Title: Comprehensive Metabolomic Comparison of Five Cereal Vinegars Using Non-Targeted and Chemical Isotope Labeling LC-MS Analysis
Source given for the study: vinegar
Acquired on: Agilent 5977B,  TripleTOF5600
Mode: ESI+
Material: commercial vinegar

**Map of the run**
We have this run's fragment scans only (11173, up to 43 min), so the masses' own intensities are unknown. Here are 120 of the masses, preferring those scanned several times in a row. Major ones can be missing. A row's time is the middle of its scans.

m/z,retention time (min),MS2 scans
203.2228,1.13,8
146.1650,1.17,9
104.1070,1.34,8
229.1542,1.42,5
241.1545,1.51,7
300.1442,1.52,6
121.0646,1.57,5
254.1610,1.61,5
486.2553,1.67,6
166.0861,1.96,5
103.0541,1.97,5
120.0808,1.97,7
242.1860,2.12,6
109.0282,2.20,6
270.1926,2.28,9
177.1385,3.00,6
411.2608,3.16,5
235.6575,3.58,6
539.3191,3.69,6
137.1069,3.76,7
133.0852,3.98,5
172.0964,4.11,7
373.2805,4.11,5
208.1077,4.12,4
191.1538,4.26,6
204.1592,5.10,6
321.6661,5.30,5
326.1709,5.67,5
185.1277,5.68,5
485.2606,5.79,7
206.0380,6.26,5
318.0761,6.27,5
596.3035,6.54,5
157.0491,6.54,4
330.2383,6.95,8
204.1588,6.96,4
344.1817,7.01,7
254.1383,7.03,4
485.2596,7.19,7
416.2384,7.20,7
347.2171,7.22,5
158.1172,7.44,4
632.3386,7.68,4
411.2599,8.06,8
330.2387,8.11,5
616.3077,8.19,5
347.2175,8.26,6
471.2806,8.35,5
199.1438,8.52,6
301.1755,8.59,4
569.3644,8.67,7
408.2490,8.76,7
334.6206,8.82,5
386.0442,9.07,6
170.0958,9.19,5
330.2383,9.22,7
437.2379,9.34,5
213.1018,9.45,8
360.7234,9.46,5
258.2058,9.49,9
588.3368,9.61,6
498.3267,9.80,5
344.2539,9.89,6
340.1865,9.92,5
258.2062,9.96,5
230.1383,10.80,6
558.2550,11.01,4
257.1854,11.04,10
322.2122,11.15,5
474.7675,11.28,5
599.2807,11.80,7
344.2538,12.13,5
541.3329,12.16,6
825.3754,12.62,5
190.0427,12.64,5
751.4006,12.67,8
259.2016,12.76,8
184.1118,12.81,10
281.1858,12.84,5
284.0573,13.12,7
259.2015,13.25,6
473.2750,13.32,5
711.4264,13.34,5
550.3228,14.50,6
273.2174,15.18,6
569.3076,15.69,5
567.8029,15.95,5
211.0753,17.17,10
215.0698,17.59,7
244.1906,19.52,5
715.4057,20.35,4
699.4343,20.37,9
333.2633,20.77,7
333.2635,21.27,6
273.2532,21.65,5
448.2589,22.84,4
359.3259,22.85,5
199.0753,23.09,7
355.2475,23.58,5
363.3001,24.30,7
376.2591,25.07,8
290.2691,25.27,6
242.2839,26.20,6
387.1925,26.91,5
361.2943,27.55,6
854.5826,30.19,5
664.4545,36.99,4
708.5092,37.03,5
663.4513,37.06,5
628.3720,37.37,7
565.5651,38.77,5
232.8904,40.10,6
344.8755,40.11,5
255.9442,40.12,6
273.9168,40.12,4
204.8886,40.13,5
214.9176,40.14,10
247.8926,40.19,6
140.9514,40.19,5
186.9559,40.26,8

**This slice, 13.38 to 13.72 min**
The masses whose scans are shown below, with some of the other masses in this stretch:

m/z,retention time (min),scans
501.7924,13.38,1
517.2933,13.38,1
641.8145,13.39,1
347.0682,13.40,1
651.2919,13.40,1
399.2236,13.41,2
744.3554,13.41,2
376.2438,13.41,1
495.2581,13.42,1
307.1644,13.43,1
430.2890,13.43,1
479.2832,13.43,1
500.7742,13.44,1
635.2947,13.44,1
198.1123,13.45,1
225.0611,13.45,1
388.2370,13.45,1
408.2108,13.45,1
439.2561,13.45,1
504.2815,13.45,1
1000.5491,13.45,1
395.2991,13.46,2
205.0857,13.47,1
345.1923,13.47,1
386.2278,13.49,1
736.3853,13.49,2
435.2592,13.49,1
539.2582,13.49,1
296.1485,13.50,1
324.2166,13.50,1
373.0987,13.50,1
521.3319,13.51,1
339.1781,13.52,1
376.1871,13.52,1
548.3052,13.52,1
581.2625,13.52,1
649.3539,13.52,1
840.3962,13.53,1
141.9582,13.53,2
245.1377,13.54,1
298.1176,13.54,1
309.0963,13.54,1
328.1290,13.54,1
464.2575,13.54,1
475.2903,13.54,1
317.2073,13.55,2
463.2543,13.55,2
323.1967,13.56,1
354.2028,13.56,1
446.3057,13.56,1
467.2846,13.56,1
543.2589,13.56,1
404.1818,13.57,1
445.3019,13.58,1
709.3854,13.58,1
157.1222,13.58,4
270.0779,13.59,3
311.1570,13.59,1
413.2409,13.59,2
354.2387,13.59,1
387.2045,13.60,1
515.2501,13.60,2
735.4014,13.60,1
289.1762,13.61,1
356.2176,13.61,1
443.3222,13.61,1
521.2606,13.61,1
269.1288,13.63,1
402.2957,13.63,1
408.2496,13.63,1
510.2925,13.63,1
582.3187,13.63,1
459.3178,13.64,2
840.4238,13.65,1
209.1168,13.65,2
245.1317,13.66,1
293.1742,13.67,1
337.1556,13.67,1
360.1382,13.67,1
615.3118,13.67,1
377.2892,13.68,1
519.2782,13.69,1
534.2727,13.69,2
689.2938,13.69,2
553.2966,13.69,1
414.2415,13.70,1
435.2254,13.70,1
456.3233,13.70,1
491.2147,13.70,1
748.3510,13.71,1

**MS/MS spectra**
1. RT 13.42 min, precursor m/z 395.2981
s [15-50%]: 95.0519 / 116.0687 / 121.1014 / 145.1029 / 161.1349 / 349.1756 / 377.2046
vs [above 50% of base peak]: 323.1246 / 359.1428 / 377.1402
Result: By mass alone: 121.1014 C9H13+.

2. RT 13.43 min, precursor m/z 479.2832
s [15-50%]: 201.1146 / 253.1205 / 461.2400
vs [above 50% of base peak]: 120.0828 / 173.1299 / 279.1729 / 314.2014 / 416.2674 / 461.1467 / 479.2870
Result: Not annotated.

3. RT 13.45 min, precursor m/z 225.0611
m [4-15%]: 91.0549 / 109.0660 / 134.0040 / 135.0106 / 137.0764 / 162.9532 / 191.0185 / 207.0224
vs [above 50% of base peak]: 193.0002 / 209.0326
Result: By mass alone: 109.0660 C7H9O+.

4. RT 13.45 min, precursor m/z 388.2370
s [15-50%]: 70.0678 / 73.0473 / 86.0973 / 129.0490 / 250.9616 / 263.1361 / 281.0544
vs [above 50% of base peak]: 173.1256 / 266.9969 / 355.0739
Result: By mass alone: 86.0973 C5H12N+. Often a marker: 86.0973 (leucine or isoleucine immonium); isomers are possible.

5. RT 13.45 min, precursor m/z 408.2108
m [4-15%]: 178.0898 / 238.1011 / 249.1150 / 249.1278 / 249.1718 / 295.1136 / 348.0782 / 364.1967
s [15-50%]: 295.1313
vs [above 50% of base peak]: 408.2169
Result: No confident match or formula.

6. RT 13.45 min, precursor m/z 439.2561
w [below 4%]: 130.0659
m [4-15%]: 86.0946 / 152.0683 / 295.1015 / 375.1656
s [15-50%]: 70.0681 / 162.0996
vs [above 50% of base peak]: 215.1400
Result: C21H35N4O6+; most likely C21H34N4O6 as [M+H]+. No structure assigned. Likely class: Polypeptides.
Assigned peaks:
215.1400 C10H19N2O3+
Chance of each structure for C21H34N4O6 [M+H]+:
CCC(C)C(NC(=O)C1CCC(=O)N1)C(=O)N1CCCC1C(=O)NC(C(=O)O)C(C)C (in silico) 0.07
CC(C)CC(NC(=O)C1CCC(=O)N1)C(=O)N1CCCC1C(=O)NC(C(=O)O)C(C)C (in silico) 0.05
not listed 0.88

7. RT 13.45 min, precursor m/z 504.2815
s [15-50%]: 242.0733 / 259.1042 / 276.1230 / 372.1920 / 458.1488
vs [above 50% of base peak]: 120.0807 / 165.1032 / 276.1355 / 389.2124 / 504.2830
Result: Ion formula probably C25H38N5O6+.
Assigned peaks:
504.2830 C25H38N5O6+ (precursor)
389.2124 C24H27N3O2+•
372.1920 C20H26N3O4+
276.1355 C14H18N3O3+
259.1042 C9H15N4O5+
165.1032 C9H13N2O+
120.0807 C8H10N+
Chance of each structure for C25H37N5O6 [M+H]+:
CCC(C)C(NC(=O)C(CCC(N)=O)NC(=O)C(N)Cc1ccccc1)C(=O)N1CCCC1C(=O)O (in silico) 0.08
CC(C)CC(NC(=O)C(CCC(N)=O)NC(=O)C(N)Cc1ccccc1)C(=O)N1CCCC1C(=O)O (in silico) 0.04
not listed 0.88

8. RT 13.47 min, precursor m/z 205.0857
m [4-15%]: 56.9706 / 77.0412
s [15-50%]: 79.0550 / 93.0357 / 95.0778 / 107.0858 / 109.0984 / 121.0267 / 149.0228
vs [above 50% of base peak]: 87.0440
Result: Ion formula probably C12H13O3+.
Assigned peaks:
149.0228 C8H5O3+ (loss of C4H8)
107.0858 C8H11+ (loss of C4H2O3)
87.0440 C4H7O2+
79.0550 C6H7+

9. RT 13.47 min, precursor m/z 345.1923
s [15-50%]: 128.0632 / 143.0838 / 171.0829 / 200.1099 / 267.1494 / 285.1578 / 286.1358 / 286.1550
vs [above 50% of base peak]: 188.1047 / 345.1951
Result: Unassigned.

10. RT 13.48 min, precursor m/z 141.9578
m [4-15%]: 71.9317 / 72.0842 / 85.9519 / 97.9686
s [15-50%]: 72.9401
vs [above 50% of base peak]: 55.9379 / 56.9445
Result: Likely inorganic or metal-containing ion.

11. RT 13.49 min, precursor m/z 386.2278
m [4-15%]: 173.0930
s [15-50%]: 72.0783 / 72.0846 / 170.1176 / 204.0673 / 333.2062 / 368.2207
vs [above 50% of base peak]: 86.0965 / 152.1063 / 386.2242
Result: Ranked ion formulas (unconfirmed): C18H32N3O6+ 0.63. If right, neutral C18H31N3O6, [M+H]+. If C18H32N3O6+: assigned product ions: 368.2207 C18H30N3O5+, 204.0673 C11H10NO3+, 173.0930 C7H13N2O3+, 170.1176 C9H16NO2+, 152.1063 C9H14NO+, 86.0965 C5H12N+.

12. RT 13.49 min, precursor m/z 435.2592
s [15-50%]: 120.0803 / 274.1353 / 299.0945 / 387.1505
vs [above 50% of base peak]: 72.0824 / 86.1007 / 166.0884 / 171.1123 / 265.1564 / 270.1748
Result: Ion formula probably C22H35N4O5+.

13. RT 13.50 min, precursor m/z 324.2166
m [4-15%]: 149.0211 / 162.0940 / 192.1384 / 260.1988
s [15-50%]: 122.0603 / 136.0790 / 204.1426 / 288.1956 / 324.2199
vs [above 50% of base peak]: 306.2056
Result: Ranked ion formulas (unconfirmed): C18H30NO4+ 0.90. If right, neutral C18H29NO4, [M+H]+. If C18H30NO4+: peaks explained: 306.2056 C18H28NO3+, 288.1956 C18H26NO2+, 192.1384 C12H18NO+, 122.0603 C7H8NO+. Neutral losses: H2O to 306.2056, 2 H2O to 288.1956.

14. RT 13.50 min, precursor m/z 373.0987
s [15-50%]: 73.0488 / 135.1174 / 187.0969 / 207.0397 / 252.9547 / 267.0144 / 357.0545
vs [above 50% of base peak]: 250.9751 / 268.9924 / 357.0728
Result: By mass alone: 135.1174 C10H15+.

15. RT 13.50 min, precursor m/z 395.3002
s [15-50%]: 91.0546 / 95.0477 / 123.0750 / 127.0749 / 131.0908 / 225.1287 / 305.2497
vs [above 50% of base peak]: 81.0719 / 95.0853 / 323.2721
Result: By mass alone: 95.0853 C7H11+, 91.0546 C7H7+. Often a marker: 91.0546 (benzyl or tropylium); isomers are possible.

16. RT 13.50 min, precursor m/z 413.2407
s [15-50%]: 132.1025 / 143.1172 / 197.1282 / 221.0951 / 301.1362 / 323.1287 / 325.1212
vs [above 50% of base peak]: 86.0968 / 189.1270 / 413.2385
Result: By mass alone: 86.0968 C5H12N+. Often a marker: 86.0968 (leucine or isoleucine immonium); isomers are possible.

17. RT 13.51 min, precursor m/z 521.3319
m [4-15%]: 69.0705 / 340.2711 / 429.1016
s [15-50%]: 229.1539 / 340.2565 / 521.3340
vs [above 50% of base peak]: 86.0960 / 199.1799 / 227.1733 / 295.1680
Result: C27H45N4O6+; most likely C27H44N4O6 as [M+H]+. No structure assigned.

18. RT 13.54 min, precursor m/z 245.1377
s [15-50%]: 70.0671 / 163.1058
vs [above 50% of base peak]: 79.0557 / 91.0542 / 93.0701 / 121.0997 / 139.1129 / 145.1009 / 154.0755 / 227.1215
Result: Ion formula probably C12H21O5+. The call may need more than this one scan.

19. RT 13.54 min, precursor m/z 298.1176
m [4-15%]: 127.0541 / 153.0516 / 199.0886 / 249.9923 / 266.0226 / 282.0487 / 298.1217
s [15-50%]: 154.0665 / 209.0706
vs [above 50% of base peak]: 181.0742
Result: [M+H]+ of C16H15N3O3; a weak lead is Cc1nc(C(=O)NC(C)C(=O)O)cc2c1[nH]c1ccccc12 or something close to it. Likely class: Harmala alkaloids.
Assigned peaks:
298.1217 C16H16N3O3+ (precursor)
209.0706 C13H9N2O+ (loss of C3H7NO2)
181.0742 C9H11NO3+•
154.0665 C11H8N+
127.0541 C10H7+
Chance of each structure for C16H15N3O3 [M+H]+:
Cc1nc(C(=O)NC(C)C(=O)O)cc2c1[nH]c1ccccc12 0.39
not listed 0.61

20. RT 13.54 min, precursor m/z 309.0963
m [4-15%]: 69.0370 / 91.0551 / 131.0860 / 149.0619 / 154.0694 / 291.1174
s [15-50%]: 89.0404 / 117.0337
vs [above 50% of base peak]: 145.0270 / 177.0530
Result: By mass alone: 131.0860 C10H11+, 91.0551 C7H7+.

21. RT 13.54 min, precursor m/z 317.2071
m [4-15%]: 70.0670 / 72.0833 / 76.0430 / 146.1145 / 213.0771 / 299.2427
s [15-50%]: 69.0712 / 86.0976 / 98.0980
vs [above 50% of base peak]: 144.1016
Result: Ranked ion formulas (unconfirmed): C15H29N2O5+ 0.11. By mass alone: 86.0976 C5H12N+, 69.0712 C5H9+. Often a marker: 86.0976 (leucine or isoleucine immonium); isomers are possible.

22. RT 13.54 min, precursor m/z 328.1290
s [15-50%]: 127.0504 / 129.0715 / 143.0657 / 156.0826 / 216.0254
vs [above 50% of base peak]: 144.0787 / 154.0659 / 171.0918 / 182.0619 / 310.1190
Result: C17H18N3O4+; most likely C17H17N3O4 as [M+H]+. No structure assigned.
Assigned peaks:
310.1190 C17H16N3O3+ (loss of H2O)
171.0918 C11H11N2+
154.0659 C11H8N+
127.0504 C5H7N2O2+

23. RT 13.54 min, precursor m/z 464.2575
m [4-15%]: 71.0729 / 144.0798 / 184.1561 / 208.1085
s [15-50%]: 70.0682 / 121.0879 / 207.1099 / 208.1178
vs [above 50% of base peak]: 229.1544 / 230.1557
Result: C23H35N4O6+; most likely C23H34N4O6 as [M+H]+. No structure assigned. What was isolated is the M+1 isotope of that ion.

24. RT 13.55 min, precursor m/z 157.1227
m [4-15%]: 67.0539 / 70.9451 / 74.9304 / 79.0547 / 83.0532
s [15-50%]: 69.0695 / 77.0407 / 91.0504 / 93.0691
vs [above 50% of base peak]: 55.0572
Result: The ion is C9H17O2+. This scan alone may not settle the call. Much of the strong signal is not assigned to this ion.

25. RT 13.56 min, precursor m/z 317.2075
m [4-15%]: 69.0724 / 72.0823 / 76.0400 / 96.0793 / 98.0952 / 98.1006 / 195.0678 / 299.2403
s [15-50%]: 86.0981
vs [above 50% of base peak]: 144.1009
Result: By mass alone: 76.0400 C2H6NO2+.

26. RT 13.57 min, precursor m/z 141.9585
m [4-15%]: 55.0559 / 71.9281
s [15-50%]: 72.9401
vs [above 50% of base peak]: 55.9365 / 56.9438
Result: Likely inorganic or metal-containing ion. This scan alone may not settle the call.

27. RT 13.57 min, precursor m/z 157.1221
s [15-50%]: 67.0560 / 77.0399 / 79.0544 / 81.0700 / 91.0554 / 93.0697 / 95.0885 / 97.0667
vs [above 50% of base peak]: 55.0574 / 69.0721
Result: The ion is C9H17O2+. This scan alone may not settle the call. Much of the strong signal is not assigned to this ion.

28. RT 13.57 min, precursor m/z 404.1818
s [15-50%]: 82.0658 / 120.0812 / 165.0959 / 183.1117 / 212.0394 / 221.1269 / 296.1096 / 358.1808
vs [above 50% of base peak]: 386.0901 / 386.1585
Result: By mass alone: 120.0812 C8H10N+, 82.0658 C5H8N+. Often a marker: 120.0812 (phenylalanine immonium); isomers are possible.

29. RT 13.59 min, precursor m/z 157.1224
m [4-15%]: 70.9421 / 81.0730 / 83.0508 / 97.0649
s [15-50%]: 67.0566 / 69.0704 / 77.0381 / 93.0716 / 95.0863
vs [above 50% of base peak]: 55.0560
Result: C9H17O2+; most likely C9H16O2 as [M+H]+. No structure assigned. Much of the strong signal is not assigned to this ion.

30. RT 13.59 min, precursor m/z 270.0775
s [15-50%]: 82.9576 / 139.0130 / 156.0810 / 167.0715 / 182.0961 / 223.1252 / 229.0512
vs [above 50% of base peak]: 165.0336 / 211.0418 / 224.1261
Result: By mass alone: 156.0810 C11H10N+.

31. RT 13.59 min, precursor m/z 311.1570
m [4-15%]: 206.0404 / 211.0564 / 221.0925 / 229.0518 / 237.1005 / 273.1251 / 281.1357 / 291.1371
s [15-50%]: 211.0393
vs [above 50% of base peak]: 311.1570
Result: Ion formula probably C13H24N2NaO5+. Another ion of the same compound would help confirm this.

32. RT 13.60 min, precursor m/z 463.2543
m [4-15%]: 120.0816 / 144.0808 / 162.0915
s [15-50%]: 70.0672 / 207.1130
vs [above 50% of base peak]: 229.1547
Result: The ion is C23H35N4O6+.
Assigned peaks:
229.1547 C11H21N2O3+
207.1130 C11H15N2O2+
162.0915 C10H12NO+
144.0808 C10H10N+
120.0816 C8H10N+

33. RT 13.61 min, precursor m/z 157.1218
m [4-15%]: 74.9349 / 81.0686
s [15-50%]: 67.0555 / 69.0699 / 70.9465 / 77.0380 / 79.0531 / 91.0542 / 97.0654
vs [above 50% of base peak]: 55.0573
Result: C9H17O2+; most likely C9H16O2 as [M+H]+. No structure assigned.

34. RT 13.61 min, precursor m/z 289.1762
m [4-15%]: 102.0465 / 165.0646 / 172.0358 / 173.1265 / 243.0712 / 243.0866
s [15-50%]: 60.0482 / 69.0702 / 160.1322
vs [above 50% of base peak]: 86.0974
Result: Ion formula probably C13H25N2O5+.
Assigned peaks:
172.0358 C7H8O5+•
160.1322 C8H18NO2+
102.0465 C8H6+•
86.0974 C5H12N+
69.0702 C5H9+

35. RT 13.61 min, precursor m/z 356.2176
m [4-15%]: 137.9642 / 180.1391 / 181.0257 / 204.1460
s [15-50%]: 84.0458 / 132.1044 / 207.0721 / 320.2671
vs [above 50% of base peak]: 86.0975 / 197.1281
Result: The ion is C17H30N3O5+.
Assigned peaks:
197.1281 C10H17N2O2+
181.0257 C7H5N2O4+
180.1391 C11H18NO+
86.0975 C5H12N+

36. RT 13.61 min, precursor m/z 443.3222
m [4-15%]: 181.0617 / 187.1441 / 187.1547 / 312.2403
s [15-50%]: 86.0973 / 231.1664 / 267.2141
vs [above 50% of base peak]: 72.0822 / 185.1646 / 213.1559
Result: C22H43N4O5+; most likely C22H42N4O5 as [M+H]+. No structure assigned.

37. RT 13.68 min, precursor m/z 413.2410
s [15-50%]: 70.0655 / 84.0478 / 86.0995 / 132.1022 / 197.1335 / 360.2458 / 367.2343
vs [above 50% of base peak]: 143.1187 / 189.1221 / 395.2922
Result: By mass alone: 143.1187 C7H15N2O+, 70.0655 C4H8N+. Often a marker: 70.0655 (proline immonium); isomers are possible.

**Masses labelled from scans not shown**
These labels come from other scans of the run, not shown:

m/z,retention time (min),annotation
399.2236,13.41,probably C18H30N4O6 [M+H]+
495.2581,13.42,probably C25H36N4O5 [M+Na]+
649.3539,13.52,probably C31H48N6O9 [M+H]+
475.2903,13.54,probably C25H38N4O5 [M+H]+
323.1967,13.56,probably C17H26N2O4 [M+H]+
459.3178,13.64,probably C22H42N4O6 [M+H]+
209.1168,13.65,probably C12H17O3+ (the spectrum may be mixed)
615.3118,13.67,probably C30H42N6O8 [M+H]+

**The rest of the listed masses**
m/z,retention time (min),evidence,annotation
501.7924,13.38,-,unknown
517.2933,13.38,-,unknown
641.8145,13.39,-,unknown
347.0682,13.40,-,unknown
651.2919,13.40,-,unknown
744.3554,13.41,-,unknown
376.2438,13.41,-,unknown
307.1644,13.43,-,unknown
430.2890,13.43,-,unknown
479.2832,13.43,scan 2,unknown
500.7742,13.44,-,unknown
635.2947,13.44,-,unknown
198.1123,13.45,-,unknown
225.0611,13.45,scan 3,unknown
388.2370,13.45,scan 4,unknown
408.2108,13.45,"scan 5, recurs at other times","unknown (perhaps background, or a peak's tail)"
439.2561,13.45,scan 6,probably C21H34N4O6 [M+H]+
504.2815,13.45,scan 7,tentatively C25H38N5O6+
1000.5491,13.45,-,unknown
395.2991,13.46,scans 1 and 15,unknown
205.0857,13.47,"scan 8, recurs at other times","tentatively C12H13O3+ (perhaps background, or a peak's tail)"
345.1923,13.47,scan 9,unknown
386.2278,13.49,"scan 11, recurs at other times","unknown (perhaps background, or a peak's tail)"
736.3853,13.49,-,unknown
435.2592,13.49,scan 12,tentatively C22H35N4O5+
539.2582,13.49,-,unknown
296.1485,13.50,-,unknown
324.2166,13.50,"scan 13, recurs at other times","unknown (perhaps background, or a peak's tail)"
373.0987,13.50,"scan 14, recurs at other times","unknown (perhaps background, or a peak's tail)"
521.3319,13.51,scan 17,probably C27H44N4O6 [M+H]+
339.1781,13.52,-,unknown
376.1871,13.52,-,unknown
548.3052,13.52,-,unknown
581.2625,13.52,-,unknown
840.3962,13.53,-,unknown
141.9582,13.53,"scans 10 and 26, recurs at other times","probably an inorganic or metal-containing ion (perhaps background, or a peak's tail)"
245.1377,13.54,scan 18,tentatively C12H21O5+
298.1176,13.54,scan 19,"tentatively Cc1nc(C(=O)NC(C)C(=O)O)cc2c1[nH]c1ccccc12 or an isomer, C16H15N3O3 [M+H]+"
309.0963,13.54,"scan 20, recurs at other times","unknown (perhaps background, or a peak's tail)"
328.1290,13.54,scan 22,probably C17H17N3O4 [M+H]+
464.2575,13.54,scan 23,perhaps an isotope peak of C23H35N4O6+
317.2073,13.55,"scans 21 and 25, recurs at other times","unknown (perhaps background, or a peak's tail)"
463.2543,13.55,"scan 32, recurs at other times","C23H35N4O6+ (perhaps background, or a peak's tail)"
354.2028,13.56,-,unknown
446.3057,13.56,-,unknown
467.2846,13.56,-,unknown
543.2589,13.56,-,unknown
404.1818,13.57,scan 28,unknown
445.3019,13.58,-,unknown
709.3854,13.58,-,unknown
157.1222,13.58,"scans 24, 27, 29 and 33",probably C9H16O2 [M+H]+ (the spectrum may be mixed)
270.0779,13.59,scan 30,unknown
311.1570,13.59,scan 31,tentatively C13H24N2NaO5+
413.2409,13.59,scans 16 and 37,unknown
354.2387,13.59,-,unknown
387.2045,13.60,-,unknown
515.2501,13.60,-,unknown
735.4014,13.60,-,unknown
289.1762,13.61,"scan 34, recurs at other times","tentatively C13H25N2O5+ (perhaps background, or a peak's tail)"
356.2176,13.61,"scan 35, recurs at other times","C17H30N3O5+ (perhaps background, or a peak's tail)"
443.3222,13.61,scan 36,probably C22H42N4O5 [M+H]+
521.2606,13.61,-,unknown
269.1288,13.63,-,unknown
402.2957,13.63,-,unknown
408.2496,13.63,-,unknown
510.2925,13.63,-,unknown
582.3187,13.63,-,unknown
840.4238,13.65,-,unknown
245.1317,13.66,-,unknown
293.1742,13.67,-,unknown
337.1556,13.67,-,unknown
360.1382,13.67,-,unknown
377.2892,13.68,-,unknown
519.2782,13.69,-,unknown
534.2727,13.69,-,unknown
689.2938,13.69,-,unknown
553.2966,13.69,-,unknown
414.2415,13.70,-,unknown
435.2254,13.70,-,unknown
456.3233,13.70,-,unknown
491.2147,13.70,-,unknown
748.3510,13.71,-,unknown